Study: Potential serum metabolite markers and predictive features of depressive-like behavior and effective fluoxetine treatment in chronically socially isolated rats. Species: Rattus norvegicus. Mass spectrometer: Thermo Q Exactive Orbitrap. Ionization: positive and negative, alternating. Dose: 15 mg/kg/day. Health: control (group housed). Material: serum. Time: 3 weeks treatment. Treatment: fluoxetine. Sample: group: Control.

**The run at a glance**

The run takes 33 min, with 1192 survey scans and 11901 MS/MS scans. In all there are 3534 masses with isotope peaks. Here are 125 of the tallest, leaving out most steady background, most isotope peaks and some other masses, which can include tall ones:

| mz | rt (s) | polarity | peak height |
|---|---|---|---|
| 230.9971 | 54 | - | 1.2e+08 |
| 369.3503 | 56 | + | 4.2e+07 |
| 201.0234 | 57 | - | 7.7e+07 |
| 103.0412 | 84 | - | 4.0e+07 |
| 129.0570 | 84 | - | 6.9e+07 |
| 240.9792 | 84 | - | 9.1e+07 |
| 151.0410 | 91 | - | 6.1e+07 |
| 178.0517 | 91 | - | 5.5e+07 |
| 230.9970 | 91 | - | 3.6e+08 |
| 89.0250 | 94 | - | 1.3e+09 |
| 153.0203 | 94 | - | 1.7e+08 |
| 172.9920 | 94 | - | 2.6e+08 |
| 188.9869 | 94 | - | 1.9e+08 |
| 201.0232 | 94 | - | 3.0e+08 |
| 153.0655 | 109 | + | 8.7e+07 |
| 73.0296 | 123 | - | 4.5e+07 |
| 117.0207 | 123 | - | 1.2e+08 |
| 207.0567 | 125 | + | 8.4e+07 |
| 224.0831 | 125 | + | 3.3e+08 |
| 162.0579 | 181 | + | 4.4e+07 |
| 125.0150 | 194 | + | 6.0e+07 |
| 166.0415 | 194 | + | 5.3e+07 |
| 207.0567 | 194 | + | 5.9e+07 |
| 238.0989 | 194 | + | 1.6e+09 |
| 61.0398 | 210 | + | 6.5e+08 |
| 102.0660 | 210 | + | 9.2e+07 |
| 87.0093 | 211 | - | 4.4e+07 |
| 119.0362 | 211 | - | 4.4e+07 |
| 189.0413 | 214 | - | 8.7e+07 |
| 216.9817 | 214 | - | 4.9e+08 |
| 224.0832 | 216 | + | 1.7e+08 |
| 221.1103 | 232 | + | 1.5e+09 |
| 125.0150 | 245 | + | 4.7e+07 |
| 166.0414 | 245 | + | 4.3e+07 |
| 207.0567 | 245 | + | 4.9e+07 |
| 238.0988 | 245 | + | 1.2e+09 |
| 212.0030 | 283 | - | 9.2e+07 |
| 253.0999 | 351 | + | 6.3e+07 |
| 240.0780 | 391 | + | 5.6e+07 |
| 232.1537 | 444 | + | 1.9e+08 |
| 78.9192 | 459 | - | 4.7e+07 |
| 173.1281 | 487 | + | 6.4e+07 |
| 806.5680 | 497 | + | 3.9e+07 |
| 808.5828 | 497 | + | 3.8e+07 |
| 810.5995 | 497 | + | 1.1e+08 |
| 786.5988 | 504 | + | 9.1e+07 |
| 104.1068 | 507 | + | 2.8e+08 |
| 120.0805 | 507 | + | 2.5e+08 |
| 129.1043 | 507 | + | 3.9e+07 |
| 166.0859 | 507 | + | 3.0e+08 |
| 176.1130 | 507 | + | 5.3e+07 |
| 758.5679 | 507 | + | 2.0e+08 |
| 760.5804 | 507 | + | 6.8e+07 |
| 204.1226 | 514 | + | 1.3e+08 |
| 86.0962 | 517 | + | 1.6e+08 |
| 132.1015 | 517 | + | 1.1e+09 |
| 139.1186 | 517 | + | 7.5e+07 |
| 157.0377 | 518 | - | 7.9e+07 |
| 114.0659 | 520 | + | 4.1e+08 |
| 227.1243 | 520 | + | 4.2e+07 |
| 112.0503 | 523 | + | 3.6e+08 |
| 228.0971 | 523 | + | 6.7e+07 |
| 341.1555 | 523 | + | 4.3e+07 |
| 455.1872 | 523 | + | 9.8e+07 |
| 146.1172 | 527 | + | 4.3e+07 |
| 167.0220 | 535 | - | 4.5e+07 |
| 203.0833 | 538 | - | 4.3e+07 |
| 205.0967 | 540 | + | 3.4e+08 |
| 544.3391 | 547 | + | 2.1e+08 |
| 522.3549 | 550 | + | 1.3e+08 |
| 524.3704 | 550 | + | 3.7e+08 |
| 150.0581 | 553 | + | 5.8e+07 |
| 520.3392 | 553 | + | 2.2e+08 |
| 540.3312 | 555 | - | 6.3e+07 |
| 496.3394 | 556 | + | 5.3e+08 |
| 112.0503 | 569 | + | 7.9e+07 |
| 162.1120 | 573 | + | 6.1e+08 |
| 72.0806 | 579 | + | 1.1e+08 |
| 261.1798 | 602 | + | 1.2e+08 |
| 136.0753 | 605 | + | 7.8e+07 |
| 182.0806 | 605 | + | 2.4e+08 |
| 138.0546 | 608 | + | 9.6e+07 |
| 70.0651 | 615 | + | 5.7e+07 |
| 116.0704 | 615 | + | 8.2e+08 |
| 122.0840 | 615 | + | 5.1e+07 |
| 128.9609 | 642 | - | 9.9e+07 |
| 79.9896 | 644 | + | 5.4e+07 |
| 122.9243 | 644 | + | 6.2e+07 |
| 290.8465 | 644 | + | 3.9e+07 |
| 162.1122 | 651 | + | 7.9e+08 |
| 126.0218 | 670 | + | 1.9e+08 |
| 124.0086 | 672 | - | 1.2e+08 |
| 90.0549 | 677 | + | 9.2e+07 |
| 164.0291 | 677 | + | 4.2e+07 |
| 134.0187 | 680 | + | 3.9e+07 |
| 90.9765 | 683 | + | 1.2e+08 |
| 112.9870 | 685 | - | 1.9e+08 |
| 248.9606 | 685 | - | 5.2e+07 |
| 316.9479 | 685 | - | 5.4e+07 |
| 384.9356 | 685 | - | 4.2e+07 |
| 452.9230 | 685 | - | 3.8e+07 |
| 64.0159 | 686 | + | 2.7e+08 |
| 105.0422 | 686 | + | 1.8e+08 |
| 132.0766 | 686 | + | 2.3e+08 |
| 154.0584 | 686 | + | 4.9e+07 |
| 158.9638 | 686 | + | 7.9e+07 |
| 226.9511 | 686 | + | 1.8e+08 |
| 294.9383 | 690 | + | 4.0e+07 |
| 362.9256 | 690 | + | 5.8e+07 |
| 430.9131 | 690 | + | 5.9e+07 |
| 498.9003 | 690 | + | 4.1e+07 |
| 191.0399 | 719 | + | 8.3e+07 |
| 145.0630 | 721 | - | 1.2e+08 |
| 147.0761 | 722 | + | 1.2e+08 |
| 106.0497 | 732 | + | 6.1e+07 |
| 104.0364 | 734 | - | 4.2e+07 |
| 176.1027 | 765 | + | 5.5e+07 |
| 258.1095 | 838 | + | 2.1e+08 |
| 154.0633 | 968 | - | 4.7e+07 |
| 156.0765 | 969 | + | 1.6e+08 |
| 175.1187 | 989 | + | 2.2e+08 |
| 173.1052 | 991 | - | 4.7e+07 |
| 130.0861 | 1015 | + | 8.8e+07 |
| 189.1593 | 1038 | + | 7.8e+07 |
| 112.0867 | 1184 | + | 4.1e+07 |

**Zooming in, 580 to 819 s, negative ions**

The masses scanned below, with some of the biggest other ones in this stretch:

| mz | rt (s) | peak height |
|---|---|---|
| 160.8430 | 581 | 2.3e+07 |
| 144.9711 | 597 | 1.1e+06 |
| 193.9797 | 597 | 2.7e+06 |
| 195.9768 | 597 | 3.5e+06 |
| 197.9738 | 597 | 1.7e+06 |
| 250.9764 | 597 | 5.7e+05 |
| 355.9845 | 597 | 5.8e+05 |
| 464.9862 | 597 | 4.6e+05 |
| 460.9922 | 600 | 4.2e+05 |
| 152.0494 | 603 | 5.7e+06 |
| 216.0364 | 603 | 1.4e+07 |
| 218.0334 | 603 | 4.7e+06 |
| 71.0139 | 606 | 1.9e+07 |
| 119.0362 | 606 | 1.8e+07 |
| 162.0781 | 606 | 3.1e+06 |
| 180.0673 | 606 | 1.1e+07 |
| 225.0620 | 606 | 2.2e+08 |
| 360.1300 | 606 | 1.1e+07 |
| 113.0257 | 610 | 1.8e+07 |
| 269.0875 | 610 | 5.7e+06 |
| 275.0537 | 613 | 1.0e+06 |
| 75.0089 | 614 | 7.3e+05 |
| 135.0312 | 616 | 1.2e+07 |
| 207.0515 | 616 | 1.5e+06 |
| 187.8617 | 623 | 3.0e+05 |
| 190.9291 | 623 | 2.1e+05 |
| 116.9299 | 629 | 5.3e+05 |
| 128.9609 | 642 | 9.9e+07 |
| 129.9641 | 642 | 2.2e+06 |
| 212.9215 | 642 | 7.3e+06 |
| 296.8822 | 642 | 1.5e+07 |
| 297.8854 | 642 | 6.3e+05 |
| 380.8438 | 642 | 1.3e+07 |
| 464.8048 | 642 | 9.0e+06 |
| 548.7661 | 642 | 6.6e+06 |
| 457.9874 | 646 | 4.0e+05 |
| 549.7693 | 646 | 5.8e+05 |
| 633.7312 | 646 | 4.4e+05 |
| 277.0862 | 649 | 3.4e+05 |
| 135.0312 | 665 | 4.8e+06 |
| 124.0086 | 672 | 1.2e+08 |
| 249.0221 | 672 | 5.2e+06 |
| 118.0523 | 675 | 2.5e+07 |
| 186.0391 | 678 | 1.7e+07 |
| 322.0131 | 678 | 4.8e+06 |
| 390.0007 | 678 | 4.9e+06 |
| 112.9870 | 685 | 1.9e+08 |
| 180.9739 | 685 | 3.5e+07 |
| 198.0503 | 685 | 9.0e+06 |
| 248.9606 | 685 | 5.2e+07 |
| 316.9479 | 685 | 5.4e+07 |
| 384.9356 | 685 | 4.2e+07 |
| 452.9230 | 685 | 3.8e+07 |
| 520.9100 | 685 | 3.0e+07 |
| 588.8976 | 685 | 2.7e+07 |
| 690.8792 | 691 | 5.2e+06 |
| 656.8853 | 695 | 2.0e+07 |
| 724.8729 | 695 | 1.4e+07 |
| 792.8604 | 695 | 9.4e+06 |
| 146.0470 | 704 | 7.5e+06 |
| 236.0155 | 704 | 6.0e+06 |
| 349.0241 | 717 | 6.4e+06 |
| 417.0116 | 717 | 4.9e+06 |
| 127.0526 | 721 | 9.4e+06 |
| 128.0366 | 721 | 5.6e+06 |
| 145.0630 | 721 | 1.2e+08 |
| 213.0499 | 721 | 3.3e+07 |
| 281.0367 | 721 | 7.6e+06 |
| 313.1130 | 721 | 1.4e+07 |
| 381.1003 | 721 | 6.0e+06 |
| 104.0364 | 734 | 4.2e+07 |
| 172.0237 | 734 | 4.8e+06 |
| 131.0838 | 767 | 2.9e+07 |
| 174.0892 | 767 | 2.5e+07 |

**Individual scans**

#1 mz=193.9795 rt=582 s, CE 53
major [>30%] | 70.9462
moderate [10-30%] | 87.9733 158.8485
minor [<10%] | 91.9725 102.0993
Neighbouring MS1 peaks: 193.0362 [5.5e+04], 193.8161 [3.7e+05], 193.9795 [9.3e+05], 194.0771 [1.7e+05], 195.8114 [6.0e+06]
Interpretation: Reads as inorganic or metal-containing ion.

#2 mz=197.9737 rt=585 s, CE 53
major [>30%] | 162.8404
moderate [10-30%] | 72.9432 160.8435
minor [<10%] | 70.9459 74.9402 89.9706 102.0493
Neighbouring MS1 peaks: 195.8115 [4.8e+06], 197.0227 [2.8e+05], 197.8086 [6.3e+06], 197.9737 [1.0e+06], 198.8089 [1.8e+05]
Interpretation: Reads as inorganic or metal-containing ion. The spectrum may be mixed.

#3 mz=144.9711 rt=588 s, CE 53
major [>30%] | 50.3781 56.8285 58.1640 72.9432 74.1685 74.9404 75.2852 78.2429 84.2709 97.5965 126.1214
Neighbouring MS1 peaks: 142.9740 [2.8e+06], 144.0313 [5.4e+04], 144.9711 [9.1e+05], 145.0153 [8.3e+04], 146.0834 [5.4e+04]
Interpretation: Reads as inorganic or metal-containing ion. This scan alone may not settle the call.

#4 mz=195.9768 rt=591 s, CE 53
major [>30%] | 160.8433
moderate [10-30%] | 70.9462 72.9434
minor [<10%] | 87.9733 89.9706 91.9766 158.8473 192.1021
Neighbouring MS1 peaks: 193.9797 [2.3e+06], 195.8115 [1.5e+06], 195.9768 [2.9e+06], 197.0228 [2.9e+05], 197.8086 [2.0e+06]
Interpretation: Reads as inorganic or metal-containing ion.

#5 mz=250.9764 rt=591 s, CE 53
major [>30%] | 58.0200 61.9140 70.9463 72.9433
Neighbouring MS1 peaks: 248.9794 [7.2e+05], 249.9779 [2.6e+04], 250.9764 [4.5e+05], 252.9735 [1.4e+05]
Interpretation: Reads as inorganic or metal-containing ion.

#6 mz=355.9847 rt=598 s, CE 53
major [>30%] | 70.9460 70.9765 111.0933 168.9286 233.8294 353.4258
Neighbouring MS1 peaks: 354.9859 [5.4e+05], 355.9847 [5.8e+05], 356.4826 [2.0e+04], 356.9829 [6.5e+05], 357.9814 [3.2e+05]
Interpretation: Reads as inorganic or metal-containing ion.

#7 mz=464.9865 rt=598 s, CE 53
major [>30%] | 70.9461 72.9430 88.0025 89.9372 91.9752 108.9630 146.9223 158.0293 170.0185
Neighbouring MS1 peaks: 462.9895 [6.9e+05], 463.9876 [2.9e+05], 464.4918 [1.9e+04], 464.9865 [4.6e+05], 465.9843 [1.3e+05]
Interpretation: Reads as inorganic or metal-containing ion.

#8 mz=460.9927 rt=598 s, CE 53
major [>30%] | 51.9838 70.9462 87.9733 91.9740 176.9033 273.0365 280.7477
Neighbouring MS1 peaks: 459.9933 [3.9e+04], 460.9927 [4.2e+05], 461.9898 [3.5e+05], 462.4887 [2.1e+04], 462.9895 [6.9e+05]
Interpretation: Reads as inorganic or metal-containing ion.

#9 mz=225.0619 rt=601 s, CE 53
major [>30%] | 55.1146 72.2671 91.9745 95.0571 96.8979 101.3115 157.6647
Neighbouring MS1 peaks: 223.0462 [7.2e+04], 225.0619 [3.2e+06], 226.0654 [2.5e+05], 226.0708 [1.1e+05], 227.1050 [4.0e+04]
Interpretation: Best ion formula, uncertain: C8H9N4O4-. Another ion of the same compound would help confirm this. Much of the strong signal is not assigned to this ion.

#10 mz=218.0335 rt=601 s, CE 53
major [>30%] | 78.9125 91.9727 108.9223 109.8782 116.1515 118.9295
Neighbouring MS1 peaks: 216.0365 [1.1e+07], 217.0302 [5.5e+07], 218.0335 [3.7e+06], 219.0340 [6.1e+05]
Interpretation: Reads as inorganic or metal-containing ion.

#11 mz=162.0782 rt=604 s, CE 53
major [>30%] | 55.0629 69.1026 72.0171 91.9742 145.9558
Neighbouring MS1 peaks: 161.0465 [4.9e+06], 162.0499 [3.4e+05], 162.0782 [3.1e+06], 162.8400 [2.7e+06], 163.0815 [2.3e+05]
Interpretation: Best ion formula, uncertain: C7H8N5-. Much of the strong signal is not assigned to this ion.

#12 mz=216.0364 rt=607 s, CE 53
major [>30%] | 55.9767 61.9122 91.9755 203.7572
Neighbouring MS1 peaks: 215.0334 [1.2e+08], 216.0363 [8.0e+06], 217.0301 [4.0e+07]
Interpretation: Reads as inorganic or metal-containing ion.

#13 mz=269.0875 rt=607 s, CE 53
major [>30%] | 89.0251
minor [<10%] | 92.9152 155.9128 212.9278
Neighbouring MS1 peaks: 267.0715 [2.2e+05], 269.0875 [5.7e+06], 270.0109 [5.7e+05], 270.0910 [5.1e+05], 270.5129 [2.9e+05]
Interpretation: Composition C9H17O9-; not identified further.
Annotated peaks:
- m/z 89.0251 C3H5O3-

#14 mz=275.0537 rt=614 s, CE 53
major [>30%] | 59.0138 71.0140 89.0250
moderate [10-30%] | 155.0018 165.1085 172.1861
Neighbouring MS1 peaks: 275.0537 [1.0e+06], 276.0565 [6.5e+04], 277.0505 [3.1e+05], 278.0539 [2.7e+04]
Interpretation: Ranked ion formulas (unconfirmed): C8H16ClO8-, score 0.18; C7H16O9P-, score 0.16.

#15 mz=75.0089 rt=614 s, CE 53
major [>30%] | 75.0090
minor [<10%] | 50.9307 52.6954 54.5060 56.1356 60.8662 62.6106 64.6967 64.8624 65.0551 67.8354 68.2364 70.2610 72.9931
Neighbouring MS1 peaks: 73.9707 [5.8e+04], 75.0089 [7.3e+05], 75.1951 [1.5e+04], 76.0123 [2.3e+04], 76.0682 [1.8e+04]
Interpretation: Best ion formula, uncertain: C2H3O3-.

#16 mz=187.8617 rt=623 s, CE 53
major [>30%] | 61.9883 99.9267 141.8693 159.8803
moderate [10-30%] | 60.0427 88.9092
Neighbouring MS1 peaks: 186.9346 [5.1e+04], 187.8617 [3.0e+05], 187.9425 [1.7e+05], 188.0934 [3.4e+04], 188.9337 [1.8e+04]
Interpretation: Reads as inorganic or metal-containing ion.

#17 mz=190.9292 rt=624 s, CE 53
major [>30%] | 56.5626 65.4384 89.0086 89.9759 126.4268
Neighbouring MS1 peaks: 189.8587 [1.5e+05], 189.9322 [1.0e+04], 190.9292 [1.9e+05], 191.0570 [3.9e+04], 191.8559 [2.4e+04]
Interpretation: Reads as inorganic or metal-containing ion. This scan alone may not settle the call.

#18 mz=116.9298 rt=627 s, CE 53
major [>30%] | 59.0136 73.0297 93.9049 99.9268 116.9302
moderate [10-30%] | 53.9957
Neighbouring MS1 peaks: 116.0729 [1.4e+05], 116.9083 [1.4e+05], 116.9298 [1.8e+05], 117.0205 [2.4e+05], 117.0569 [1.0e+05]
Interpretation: No annotation. The spectrum may be mixed.

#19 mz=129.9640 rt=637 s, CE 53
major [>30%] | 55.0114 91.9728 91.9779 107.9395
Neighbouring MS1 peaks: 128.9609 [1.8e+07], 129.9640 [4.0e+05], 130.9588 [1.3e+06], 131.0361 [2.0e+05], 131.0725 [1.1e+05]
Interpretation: Reads as inorganic or metal-containing ion.

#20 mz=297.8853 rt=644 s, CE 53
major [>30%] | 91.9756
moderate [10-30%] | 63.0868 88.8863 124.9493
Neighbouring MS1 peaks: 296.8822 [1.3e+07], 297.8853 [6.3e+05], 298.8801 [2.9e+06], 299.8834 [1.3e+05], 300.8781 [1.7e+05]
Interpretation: Reads as inorganic or metal-containing ion.

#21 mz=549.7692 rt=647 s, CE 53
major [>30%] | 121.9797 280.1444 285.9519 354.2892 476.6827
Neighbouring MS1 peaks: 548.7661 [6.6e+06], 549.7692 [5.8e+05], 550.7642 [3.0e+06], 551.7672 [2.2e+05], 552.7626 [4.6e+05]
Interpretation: Reads as inorganic or metal-containing ion.

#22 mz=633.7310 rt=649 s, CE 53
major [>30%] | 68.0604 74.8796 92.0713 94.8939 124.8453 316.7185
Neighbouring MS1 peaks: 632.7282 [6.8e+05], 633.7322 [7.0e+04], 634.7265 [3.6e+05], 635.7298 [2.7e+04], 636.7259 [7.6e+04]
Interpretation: Reads as inorganic or metal-containing ion.

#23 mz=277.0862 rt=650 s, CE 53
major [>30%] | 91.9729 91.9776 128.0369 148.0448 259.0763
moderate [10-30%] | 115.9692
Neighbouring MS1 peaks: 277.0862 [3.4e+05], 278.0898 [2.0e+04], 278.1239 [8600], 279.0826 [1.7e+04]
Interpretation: Composition C10H17N2O5S-; not identified further.

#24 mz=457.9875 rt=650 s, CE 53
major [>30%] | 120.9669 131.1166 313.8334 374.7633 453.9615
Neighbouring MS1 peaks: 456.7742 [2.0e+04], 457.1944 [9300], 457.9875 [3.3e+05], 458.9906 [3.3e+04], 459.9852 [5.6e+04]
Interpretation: Reads as inorganic or metal-containing ion.

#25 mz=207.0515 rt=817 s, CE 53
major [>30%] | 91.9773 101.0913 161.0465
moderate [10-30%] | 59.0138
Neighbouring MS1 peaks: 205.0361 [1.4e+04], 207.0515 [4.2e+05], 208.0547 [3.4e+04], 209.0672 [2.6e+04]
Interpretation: Best ion formula, uncertain: C7H11O7-. This scan alone may not settle the call. Much of the strong signal is not assigned to this ion.

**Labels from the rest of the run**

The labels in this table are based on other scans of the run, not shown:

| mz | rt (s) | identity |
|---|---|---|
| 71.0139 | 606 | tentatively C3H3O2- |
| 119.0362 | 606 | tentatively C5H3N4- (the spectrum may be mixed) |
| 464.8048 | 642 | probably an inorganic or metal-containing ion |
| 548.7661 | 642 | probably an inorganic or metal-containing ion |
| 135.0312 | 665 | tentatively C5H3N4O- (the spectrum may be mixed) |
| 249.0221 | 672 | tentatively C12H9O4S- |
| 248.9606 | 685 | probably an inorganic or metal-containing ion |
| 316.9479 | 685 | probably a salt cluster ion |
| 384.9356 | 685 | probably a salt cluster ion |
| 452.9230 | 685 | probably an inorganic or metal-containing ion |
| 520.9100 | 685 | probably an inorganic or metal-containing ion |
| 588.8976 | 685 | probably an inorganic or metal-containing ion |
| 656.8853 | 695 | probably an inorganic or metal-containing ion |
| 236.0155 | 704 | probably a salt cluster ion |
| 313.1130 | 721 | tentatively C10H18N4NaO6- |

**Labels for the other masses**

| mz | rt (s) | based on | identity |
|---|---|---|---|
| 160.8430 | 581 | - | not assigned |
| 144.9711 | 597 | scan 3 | probably an inorganic or metal-containing ion |
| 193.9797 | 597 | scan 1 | probably an inorganic or metal-containing ion |
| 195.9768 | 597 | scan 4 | probably an inorganic or metal-containing ion |
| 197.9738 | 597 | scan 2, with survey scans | probably an isotope peak of 195.9768 |
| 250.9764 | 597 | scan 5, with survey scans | probably an isotope peak of 248.9795 |
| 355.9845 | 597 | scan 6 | probably an inorganic or metal-containing ion |
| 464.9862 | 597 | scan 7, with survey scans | probably an isotope peak of 462.9891 |
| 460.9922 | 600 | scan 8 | probably an inorganic or metal-containing ion |
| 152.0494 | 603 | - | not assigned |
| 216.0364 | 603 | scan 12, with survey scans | probably an isotope peak of 215.0335 |
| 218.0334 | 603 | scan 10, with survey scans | probably an isotope peak of 215.0335 |
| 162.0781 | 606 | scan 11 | tentatively C7H8N5- (the spectrum may be mixed) |
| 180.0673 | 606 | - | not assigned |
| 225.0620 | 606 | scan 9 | tentatively C8H9N4O4- (the spectrum may be mixed) |
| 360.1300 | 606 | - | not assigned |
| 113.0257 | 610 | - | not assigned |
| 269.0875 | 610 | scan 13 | C9H17O9- |
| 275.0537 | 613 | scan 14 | not assigned |
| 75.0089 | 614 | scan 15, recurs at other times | tentatively C2H3O3- (perhaps background, or a peak's tail) |
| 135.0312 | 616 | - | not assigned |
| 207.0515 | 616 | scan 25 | tentatively C7H11O7- (the spectrum may be mixed) |
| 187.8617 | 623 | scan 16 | probably an inorganic or metal-containing ion |
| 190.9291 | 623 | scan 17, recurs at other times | probably an inorganic or metal-containing ion (perhaps background, or a peak's tail) |
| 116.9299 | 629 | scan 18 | not assigned |
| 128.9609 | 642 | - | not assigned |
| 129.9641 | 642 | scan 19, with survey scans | probably an isotope peak of 128.9609 |
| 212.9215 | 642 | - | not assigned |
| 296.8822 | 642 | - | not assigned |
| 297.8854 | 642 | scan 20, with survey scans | probably an isotope peak of 296.8822 |
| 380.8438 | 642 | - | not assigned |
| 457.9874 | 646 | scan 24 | probably an inorganic or metal-containing ion |
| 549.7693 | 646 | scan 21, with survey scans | probably an isotope peak of 548.7661 |
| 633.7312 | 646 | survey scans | probably an isotope peak of 632.7280 |
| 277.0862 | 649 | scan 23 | probably C10H17N2O5S- |
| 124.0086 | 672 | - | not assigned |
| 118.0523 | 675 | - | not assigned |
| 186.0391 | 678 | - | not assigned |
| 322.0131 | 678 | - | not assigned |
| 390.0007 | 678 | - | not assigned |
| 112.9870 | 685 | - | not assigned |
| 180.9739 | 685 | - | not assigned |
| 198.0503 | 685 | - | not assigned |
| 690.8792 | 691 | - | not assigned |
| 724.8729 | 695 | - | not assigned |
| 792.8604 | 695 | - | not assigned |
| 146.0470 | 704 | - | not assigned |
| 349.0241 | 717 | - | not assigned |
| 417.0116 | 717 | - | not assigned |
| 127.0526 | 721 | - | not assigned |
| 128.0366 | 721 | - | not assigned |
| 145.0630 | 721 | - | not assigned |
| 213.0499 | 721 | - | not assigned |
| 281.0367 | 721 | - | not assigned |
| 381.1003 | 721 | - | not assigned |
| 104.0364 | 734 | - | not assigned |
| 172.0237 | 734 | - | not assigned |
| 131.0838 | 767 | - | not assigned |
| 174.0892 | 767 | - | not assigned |